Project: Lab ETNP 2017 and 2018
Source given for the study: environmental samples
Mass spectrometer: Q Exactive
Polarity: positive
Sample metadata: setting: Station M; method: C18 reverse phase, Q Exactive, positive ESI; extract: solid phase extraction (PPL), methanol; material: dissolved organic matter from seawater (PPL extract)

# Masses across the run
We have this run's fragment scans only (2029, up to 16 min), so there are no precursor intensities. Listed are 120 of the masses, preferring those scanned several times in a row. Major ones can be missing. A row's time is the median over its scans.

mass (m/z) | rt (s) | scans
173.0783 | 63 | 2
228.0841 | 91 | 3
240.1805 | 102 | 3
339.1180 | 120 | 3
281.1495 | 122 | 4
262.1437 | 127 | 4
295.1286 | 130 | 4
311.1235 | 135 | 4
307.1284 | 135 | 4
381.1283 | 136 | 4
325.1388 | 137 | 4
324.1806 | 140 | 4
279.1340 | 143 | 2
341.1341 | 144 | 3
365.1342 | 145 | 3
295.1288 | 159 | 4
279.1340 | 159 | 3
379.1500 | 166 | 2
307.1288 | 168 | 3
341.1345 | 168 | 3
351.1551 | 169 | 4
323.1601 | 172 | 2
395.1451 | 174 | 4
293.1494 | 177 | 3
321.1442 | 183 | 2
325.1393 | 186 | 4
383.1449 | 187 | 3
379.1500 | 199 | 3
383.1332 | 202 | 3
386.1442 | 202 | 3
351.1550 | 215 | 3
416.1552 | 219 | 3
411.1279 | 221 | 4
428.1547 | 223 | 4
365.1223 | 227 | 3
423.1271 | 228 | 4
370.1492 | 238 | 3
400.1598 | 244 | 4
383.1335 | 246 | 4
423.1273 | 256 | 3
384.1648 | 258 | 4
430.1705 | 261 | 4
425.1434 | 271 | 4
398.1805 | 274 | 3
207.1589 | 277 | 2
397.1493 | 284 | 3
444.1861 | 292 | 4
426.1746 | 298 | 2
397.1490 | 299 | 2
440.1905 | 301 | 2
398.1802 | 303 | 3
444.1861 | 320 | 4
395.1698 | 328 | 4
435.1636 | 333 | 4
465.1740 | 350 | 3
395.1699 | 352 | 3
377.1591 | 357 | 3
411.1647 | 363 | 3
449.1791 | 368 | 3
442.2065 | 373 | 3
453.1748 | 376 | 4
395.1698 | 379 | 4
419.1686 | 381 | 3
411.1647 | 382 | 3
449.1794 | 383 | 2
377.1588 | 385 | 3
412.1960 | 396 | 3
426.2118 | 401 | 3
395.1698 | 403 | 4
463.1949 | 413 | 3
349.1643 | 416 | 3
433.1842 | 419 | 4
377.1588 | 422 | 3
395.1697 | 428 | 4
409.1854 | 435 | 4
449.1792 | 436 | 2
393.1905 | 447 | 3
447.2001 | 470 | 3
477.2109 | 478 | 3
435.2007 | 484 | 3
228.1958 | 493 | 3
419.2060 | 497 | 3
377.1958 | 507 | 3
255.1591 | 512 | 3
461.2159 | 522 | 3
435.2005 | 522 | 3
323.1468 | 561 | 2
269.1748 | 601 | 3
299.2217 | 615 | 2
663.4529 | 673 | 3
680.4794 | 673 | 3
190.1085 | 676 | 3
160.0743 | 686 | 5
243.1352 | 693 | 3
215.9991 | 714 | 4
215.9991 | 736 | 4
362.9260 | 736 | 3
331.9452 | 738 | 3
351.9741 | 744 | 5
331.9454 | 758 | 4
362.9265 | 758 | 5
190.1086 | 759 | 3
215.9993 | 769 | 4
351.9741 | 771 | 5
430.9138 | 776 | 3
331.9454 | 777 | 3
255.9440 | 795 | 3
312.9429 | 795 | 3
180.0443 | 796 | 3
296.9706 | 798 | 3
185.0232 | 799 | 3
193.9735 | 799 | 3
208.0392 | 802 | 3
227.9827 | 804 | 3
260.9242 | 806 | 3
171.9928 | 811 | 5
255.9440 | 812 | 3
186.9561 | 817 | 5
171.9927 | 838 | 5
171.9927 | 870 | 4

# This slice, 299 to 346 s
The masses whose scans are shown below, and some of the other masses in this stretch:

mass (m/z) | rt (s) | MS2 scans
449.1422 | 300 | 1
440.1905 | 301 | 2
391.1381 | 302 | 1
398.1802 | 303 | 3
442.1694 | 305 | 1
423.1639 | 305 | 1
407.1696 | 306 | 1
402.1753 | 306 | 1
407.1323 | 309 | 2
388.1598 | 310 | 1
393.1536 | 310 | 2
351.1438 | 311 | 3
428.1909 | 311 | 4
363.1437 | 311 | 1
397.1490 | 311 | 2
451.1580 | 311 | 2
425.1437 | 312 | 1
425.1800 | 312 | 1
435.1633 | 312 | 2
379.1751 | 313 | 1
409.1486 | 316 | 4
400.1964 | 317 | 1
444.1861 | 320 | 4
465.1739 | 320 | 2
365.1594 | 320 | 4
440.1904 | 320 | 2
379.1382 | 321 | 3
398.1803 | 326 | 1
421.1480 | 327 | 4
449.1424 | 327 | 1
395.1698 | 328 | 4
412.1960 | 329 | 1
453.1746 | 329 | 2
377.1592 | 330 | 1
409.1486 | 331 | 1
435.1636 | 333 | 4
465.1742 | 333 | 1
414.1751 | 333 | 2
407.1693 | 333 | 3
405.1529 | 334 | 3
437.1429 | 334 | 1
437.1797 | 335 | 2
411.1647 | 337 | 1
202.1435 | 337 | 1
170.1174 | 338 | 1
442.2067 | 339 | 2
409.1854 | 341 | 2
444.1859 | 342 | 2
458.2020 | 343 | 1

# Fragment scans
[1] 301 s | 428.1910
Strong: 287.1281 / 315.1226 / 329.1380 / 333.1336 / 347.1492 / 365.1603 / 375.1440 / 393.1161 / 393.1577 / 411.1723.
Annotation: Likely formula C20H26O9 ([M+NH4]+, ion C20H30NO9+). Estimated probability 0.97.
Peak formulas, by exact mass:
  287.1281 = C17H19O4+
  315.1226 = C18H19O5+
  329.1380 = C19H21O5+
  333.1336 = C18H21O6+
  347.1492 = C19H23O6+
  365.1603 = C19H25O7+ (CH5NO2 lost)
  375.1440 = C20H23O7+ (2 H2O + NH3 lost)

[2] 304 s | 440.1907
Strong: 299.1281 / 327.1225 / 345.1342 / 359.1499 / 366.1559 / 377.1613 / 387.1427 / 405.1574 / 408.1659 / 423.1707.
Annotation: Composition C21H30NO9+; not identified further. Estimated probability 0.99.
Peak formulas, by exact mass:
  299.1281 = C18H19O4+
  327.1225 = C19H19O5+
  345.1342 = C19H21O6+
  359.1499 = C20H23O6+
  366.1559 = C18H24NO7+ (C3H6O2 lost)
  387.1427 = C21H23O7+ (2 H2O + NH3 lost)
  408.1659 = C20H26NO8+ (CH4O lost)

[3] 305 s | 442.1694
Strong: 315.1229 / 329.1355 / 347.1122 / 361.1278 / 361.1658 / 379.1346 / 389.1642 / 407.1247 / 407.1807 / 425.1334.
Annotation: Likely formula C20H24O10 ([M+NH4]+, ion C20H28NO10+). Estimated probability 0.93.
Peak formulas, by exact mass:
  315.1229 = C18H19O5+
  347.1122 = C18H19O7+
  361.1278 = C19H21O7+

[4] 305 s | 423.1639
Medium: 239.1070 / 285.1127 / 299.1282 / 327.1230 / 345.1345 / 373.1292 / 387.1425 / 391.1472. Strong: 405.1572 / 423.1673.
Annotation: Likely formula C21H26O9 ([M+H]+, ion C21H27O9+). Estimated probability 0.88.
Peak formulas, by exact mass:
  239.1070 = C16H15O2+
  285.1127 = C17H17O4+
  299.1282 = C18H19O4+
  327.1230 = C19H19O5+
  373.1292 = C20H21O7+
  423.1673 = C21H27O9+ (precursor)

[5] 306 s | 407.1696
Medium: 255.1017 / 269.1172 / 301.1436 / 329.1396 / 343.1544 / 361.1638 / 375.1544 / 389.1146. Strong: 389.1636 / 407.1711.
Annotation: Likely formula C21H26O8 ([M+H]+, ion C21H27O8+). Estimated probability 0.91.
Peak formulas, by exact mass:
  255.1017 = C16H15O3+
  269.1172 = C17H17O3+
  301.1436 = C18H21O4+
  343.1544 = C20H23O5+ (CH2O2 + H2O lost)
  361.1638 = C20H25O6+ (CH2O2 lost)
  407.1711 = C21H27O8+ (precursor)

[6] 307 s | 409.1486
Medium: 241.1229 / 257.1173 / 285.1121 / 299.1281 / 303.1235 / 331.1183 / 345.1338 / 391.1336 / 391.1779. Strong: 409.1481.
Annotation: Likely formula C20H24O9 ([M+H]+, ion C20H25O9+). Estimated probability 0.91.
Peak formulas, by exact mass:
  241.1229 = C16H17O2+
  257.1173 = C16H17O3+
  285.1121 = C17H17O4+
  299.1281 = C18H19O4+
  303.1235 = C17H19O5+
  331.1183 = C18H19O6+ (C2H6O3 lost)
  345.1338 = C19H21O6+ (CH2O2 + H2O lost)
  409.1481 = C20H25O9+ (precursor)

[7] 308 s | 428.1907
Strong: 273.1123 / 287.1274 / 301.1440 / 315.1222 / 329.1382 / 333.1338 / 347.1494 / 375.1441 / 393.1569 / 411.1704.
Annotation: Likely formula C20H26O9 ([M+NH4]+, ion C20H30NO9+). Estimated probability 0.96.
Peak formulas, by exact mass:
  287.1274 = C17H19O4+
  301.1440 = C18H21O4+
  315.1222 = C18H19O5+
  329.1382 = C19H21O5+
  333.1338 = C18H21O6+
  347.1494 = C19H23O6+
  375.1441 = C20H23O7+ (2 H2O + NH3 lost)

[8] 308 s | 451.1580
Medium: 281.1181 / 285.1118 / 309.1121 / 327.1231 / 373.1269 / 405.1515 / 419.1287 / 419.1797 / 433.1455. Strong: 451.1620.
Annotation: Best ion formula, uncertain: C22H27O10+. This scan alone may not settle the call. Estimated probability 0.68.
Peak formulas, by exact mass:
  281.1181 = C18H17O3+
  285.1118 = C17H17O4+
  309.1121 = C19H17O4+
  327.1231 = C19H19O5+
  451.1620 = C22H27O10+ (precursor)

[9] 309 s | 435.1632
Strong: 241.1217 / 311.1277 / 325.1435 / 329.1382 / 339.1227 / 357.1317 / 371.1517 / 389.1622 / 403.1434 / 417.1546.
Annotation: No confident match or formula.

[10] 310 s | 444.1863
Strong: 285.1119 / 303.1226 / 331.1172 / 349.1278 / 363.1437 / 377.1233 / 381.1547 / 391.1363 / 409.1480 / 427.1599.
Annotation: Likely formula C20H26O10 ([M+NH4]+, ion C20H30NO10+). Estimated probability 0.96.
Peak formulas, by exact mass:
  285.1119 = C17H17O4+
  303.1226 = C17H19O5+
  331.1172 = C18H19O6+
  349.1278 = C18H21O7+
  363.1437 = C19H23O7+
  377.1233 = C19H21O8+
  381.1547 = C19H25O8+ (CH5NO2 lost)
  427.1599 = C20H27O10+ (NH3 lost)

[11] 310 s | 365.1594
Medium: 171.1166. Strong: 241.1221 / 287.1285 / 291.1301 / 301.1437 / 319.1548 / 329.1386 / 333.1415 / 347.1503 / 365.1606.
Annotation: Likely formula C19H24O7 ([M+H]+, ion C19H25O7+). Estimated probability 0.96.
Peak formulas, by exact mass:
  171.1166 = C13H15+
  241.1221 = C16H17O2+
  287.1285 = C17H19O4+ (C2H6O3 lost)
  301.1437 = C18H21O4+ (CH2O2 + H2O lost)
  319.1548 = C18H23O5+ (CH2O2 lost)
  329.1386 = C19H21O5+ (2 H2O lost)
  365.1606 = C19H25O7+ (precursor)

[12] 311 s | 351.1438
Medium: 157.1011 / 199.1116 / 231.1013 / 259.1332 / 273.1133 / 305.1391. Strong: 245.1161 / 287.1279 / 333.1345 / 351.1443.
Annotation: Likely formula C18H22O7 ([M+H]+, ion C18H23O7+). Estimated probability 0.88.
Peak formulas, by exact mass:
  157.1011 = C12H13+
  199.1116 = C14H15O+
  231.1013 = C14H15O3+
  259.1332 = C16H19O3+ (C2H4O4 lost)
  287.1279 = C17H19O4+ (CH2O2 + H2O lost)
  305.1391 = C17H21O5+ (CH2O2 lost)
  351.1443 = C18H23O7+ (precursor)

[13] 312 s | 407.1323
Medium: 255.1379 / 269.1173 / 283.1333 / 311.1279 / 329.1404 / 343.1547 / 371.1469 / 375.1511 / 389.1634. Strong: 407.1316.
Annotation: Best ion formula, uncertain: C20H23O9+. This ion alone may not settle the call. Estimated probability 0.72.
Peak formulas, by exact mass:
  255.1379 = C17H19O2+
  269.1173 = C17H17O3+
  283.1333 = C18H19O3+
  311.1279 = C19H19O4+ (CH4O5 lost)
  407.1316 = C20H23O9+ (precursor)

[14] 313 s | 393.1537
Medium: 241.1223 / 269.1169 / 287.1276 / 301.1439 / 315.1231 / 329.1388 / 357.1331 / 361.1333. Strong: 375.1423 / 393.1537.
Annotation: Likely formula C20H24O8 ([M+H]+, ion C20H25O8+). Estimated probability 0.91.
Peak formulas, by exact mass:
  241.1223 = C16H17O2+
  269.1169 = C17H17O3+
  287.1276 = C17H19O4+
  301.1439 = C18H21O4+ (C2H4O4 lost)
  315.1231 = C18H19O5+ (C2H6O3 lost)
  329.1388 = C19H21O5+ (CH2O2 + H2O lost)
  357.1331 = C20H21O6+ (2 H2O lost)
  393.1537 = C20H25O8+ (precursor)

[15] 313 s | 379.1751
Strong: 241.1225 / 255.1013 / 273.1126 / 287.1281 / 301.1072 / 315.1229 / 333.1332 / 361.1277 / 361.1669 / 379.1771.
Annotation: Likely formula C20H26O7 ([M+H]+, ion C20H27O7+). Estimated probability 0.88.
Peak formulas, by exact mass:
  241.1225 = C16H17O2+
  273.1126 = C16H17O4+
  287.1281 = C17H19O4+ (C3H8O3 lost)
  301.1072 = C17H17O5+
  315.1229 = C18H19O5+
  333.1332 = C18H21O6+ (C2H6O lost)
  379.1771 = C20H27O7+ (precursor)

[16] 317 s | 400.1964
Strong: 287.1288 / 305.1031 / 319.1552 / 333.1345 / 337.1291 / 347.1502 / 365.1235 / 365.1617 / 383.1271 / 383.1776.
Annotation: Likely formula C19H26O8 ([M+NH4]+, ion C19H30NO8+).

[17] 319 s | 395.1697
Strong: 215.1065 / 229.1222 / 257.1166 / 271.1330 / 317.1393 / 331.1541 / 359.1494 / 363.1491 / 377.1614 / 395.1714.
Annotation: Likely formula C20H26O8 ([M+H]+, ion C20H27O8+). Estimated probability 0.95.
Peak formulas, by exact mass:
  215.1065 = C14H15O2+
  229.1222 = C15H17O2+
  257.1166 = C16H17O3+
  271.1330 = C17H19O3+
  317.1393 = C18H21O5+ (C2H6O3 lost)
  331.1541 = C19H23O5+ (CH2O2 + H2O lost)
  359.1494 = C20H23O6+ (2 H2O lost)
  395.1714 = C20H27O8+ (precursor)

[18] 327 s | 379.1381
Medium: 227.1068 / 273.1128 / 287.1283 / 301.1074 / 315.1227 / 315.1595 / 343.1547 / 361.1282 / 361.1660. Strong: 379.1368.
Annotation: Best ion formula, uncertain: C19H23O8+. Estimated probability 0.81.
Peak formulas, by exact mass:
  227.1068 = C15H15O2+
  273.1128 = C16H17O4+
  287.1283 = C17H19O4+ (C2H4O4 lost)
  301.1074 = C17H17O5+ (C2H6O3 lost)
  315.1227 = C18H19O5+ (CH2O2 + H2O lost)
  361.1282 = C19H21O7+ (H2O lost)
  379.1368 = C19H23O8+ (precursor)

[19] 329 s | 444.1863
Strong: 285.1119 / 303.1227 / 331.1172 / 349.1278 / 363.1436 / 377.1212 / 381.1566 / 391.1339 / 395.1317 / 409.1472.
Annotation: Composition C20H30NO10+; not identified further. Estimated probability 1.00.
Peak formulas, by exact mass:
  285.1119 = C17H17O4+
  303.1227 = C17H19O5+
  331.1172 = C18H19O6+
  349.1278 = C18H21O7+
  363.1436 = C19H23O7+

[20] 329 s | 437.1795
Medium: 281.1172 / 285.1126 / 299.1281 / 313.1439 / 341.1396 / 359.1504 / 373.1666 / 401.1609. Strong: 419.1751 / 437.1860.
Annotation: Composition C22H29O9+; not identified further. This scan alone may not settle the call.

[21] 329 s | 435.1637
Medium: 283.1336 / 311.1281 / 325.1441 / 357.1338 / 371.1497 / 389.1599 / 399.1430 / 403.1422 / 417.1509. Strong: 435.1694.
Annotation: Likely metal adduct ion. Estimated probability 0.58.

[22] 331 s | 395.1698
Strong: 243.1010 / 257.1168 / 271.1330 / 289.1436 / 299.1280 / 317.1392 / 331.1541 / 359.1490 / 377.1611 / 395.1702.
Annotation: Likely formula C20H26O8 ([M+H]+, ion C20H27O8+). Estimated probability 0.96.
Peak formulas, by exact mass:
  243.1010 = C15H15O3+
  257.1168 = C16H17O3+
  271.1330 = C17H19O3+
  289.1436 = C17H21O4+
  299.1280 = C18H19O4+
  317.1392 = C18H21O5+ (C2H6O3 lost)
  331.1541 = C19H23O5+ (CH2O2 + H2O lost)
  359.1490 = C20H23O6+ (2 H2O lost)
  395.1702 = C20H27O8+ (precursor)

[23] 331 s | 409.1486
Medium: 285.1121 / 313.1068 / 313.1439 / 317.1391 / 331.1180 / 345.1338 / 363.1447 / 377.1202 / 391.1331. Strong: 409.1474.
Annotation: Likely formula C20H24O9 ([M+H]+, ion C20H25O9+). Estimated probability 0.89.
Peak formulas, by exact mass:
  285.1121 = C17H17O4+
  313.1068 = C18H17O5+
  313.1439 = C19H21O4+ (CH4O5 lost)
  317.1391 = C18H21O5+ (C2H4O4 lost)
  331.1180 = C18H19O6+ (C2H6O3 lost)
  345.1338 = C19H21O6+ (CH2O2 + H2O lost)
  363.1447 = C19H23O7+ (CH2O2 lost)
  409.1474 = C20H25O9+ (precursor)

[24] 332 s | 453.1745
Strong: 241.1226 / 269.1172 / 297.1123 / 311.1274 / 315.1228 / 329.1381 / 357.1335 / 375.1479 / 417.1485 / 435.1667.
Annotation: Likely formula C22H28O10 ([M+H]+, ion C22H29O10+). This scan alone may not settle the call. Estimated probability 0.83.
Peak formulas, by exact mass:
  241.1226 = C16H17O2+
  269.1172 = C17H17O3+
  311.1274 = C19H19O4+
  315.1228 = C18H19O5+
  329.1381 = C19H21O5+
  357.1335 = C20H21O6+

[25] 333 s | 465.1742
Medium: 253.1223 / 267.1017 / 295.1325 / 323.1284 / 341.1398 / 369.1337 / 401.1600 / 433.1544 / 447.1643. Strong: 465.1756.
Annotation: Best ion formula, uncertain: C23H29O10+. This scan alone may not settle the call. Estimated probability 0.85.
Peak formulas, by exact mass:
  253.1223 = C17H17O2+
  267.1017 = C17H15O3+
  295.1325 = C19H19O3+
  323.1284 = C20H19O4+
  369.1337 = C21H21O6+
  401.1600 = C22H25O7+ (CH2O2 + H2O lost)
  447.1643 = C23H27O9+ (H2O lost)
  465.1756 = C23H29O10+ (precursor)

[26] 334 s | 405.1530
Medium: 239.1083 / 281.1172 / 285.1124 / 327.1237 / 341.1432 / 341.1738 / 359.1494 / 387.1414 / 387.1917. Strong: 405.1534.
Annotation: Best ion formula, uncertain: C21H25O8+. Estimated probability 0.82.
Peak formulas, by exact mass:
  281.1172 = C18H17O3+
  285.1124 = C17H17O4+
  327.1237 = C19H19O5+ (C2H6O3 lost)
  359.1494 = C20H23O6+ (CH2O2 lost)
  405.1534 = C21H25O8+ (precursor)

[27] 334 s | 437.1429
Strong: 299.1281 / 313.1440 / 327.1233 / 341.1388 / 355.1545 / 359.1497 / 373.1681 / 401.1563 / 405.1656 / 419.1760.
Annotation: Best ion formula, uncertain: C21H25O10+. Possibly formed in the source. Estimated probability 0.66.
Peak formulas, by exact mass:
  299.1281 = C18H19O4+
  313.1440 = C19H21O4+
  327.1233 = C19H19O5+
  341.1388 = C20H21O5+ (CH4O5 lost)
  359.1497 = C20H23O6+ (CH2O4 lost)

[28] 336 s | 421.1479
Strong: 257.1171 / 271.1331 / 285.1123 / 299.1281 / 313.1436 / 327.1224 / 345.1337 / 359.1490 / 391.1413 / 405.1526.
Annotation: Reads as calcium adduct ion (CaC15H29N2O9+). Estimated probability 0.60.

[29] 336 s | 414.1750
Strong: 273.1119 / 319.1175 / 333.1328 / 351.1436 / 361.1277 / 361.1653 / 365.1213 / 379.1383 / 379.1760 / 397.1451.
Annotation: Best ion formula, uncertain: C19H28NO9+. Estimated probability 0.57.
Peak formulas, by exact mass:
  273.1119 = C16H17O4+
  319.1175 = C17H19O6+
  333.1328 = C18H21O6+
  351.1436 = C18H23O7+ (CH5NO2 lost)
  361.1277 = C19H21O7+ (2 H2O + NH3 lost)
  379.1383 = C19H23O8+ (H2O + NH3 lost)

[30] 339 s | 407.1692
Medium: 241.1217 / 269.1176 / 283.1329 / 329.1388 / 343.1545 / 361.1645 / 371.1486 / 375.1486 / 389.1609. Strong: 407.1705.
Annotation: Likely formula C21H26O8 ([M+H]+, ion C21H27O8+). Estimated probability 0.92.
Peak formulas, by exact mass:
  241.1217 = C16H17O2+
  269.1176 = C17H17O3+
  283.1329 = C18H19O3+
  329.1388 = C19H21O5+ (C2H6O3 lost)
  343.1545 = C20H23O5+ (CH2O2 + H2O lost)
  361.1645 = C20H25O6+ (CH2O2 lost)
  371.1486 = C21H23O6+ (2 H2O lost)
  407.1705 = C21H27O8+ (precursor)

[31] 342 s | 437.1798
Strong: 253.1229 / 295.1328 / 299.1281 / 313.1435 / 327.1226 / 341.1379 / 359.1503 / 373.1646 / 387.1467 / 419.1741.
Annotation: Likely formula C22H28O9 ([M+H]+, ion C22H29O9+). Estimated probability 0.94.
Peak formulas, by exact mass:
  253.1229 = C17H17O2+
  295.1328 = C19H19O3+
  299.1281 = C18H19O4+
  313.1435 = C19H21O4+
  327.1226 = C19H19O5+
  341.1379 = C20H21O5+
  373.1646 = C21H25O6+ (CH2O2 + H2O lost)

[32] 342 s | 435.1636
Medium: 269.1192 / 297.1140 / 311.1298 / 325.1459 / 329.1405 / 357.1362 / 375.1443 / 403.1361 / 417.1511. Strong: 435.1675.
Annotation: Appears at about the same time as scan 24, and together they fit one molecule, C22H28O10, as [M+H]+ there and [M+H-H2O]+ here. Without that clue: Likely metal adduct ion. Estimated probability 0.58.

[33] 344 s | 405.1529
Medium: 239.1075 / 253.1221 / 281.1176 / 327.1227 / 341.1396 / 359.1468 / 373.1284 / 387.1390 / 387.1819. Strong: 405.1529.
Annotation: Composition C21H25O8+; not identified further. This scan alone may not settle the call. Estimated probability 0.96.
Peak formulas, by exact mass:
  239.1075 = C16H15O2+
  253.1221 = C17H17O2+
  281.1176 = C18H17O3+
  327.1227 = C19H19O5+ (C2H6O3 lost)
  373.1284 = C20H21O7+ (CH4O lost)
  405.1529 = C21H25O8+ (precursor)

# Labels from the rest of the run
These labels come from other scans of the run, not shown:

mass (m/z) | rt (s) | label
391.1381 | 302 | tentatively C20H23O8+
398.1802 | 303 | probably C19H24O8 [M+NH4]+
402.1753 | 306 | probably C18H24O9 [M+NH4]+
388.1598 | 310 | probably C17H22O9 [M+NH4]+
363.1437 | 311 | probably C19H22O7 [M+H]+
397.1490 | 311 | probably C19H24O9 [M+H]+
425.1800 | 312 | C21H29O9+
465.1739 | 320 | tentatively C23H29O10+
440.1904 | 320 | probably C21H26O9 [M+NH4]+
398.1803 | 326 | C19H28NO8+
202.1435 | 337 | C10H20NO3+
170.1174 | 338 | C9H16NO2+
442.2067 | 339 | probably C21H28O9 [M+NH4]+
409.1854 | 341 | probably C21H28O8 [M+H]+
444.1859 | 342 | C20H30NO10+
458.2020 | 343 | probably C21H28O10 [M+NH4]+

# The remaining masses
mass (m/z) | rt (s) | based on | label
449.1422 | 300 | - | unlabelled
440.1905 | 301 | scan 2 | C21H30NO9+
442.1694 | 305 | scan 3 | probably C20H24O10 [M+NH4]+
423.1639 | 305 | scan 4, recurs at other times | probably C21H26O9 [M+H]+ (perhaps background, or a peak's tail)
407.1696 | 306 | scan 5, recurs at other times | probably C21H26O8 [M+H]+ (perhaps background, or a peak's tail)
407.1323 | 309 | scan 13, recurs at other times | tentatively C20H23O9+ (perhaps background, or a peak's tail)
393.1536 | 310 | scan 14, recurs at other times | probably C20H24O8 [M+H]+ (perhaps background, or a peak's tail)
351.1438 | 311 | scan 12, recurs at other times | probably C18H22O7 [M+H]+ (perhaps background, or a peak's tail)
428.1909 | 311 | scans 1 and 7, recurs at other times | probably C20H26O9 [M+NH4]+ (perhaps background, or a peak's tail)
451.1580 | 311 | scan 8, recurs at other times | tentatively C22H27O10+ (perhaps background, or a peak's tail)
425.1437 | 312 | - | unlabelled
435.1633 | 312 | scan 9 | unlabelled
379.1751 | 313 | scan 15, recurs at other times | probably C20H26O7 [M+H]+ (perhaps background, or a peak's tail)
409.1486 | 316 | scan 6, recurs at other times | probably C20H24O9 [M+H]+ (perhaps background, or a peak's tail)
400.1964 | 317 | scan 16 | probably C19H26O8 [M+NH4]+
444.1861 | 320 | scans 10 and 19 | probably C20H26O10 [M+NH4]+
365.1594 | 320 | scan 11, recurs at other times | probably C19H24O7 [M+H]+ (perhaps background, or a peak's tail)
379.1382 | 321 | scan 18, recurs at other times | tentatively C19H23O8+ (perhaps background, or a peak's tail)
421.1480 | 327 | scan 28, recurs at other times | probably a calcium adduct ion (perhaps background, or a peak's tail)
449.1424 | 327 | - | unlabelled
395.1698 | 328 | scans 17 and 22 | probably C20H26O8 [M+H]+
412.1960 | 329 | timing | probably [M+NH4]+ of the molecule that gives 395.1698 (C20H26O8)
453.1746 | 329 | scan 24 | probably C22H28O10 [M+H]+
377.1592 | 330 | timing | probably [M+H-H2O]+ of the molecule that gives 395.1698 (C20H26O8)
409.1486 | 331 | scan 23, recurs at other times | probably C20H24O9 [M+H]+ (perhaps background, or a peak's tail)
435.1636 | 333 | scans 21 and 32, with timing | probably [M+H-H2O]+ of the molecule that gives 453.1746 (C22H28O10)
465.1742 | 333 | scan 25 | tentatively C23H29O10+
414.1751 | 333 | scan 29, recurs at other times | tentatively C19H28NO9+ (perhaps background, or a peak's tail)
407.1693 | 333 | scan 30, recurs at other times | probably C21H26O8 [M+H]+ (perhaps background, or a peak's tail)
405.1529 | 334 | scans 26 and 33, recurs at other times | tentatively C21H25O8+ (perhaps background, or a peak's tail)
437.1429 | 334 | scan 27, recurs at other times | tentatively C21H25O10+ (perhaps background, or a peak's tail)
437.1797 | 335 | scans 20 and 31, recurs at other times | probably C22H28O9 [M+H]+ (perhaps background, or a peak's tail)
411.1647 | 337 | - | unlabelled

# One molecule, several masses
- At 328 s, 3 masses probably come from one molecule, C20H26O8: 395.1698 [M+H]+, 412.1960 [M+NH4]+ and 377.1592 [M+H-H2O]+.
- At 329 s, 2 masses probably come from one molecule, C22H28O10: 453.1746 [M+H]+ and 435.1636 [M+H-H2O]+.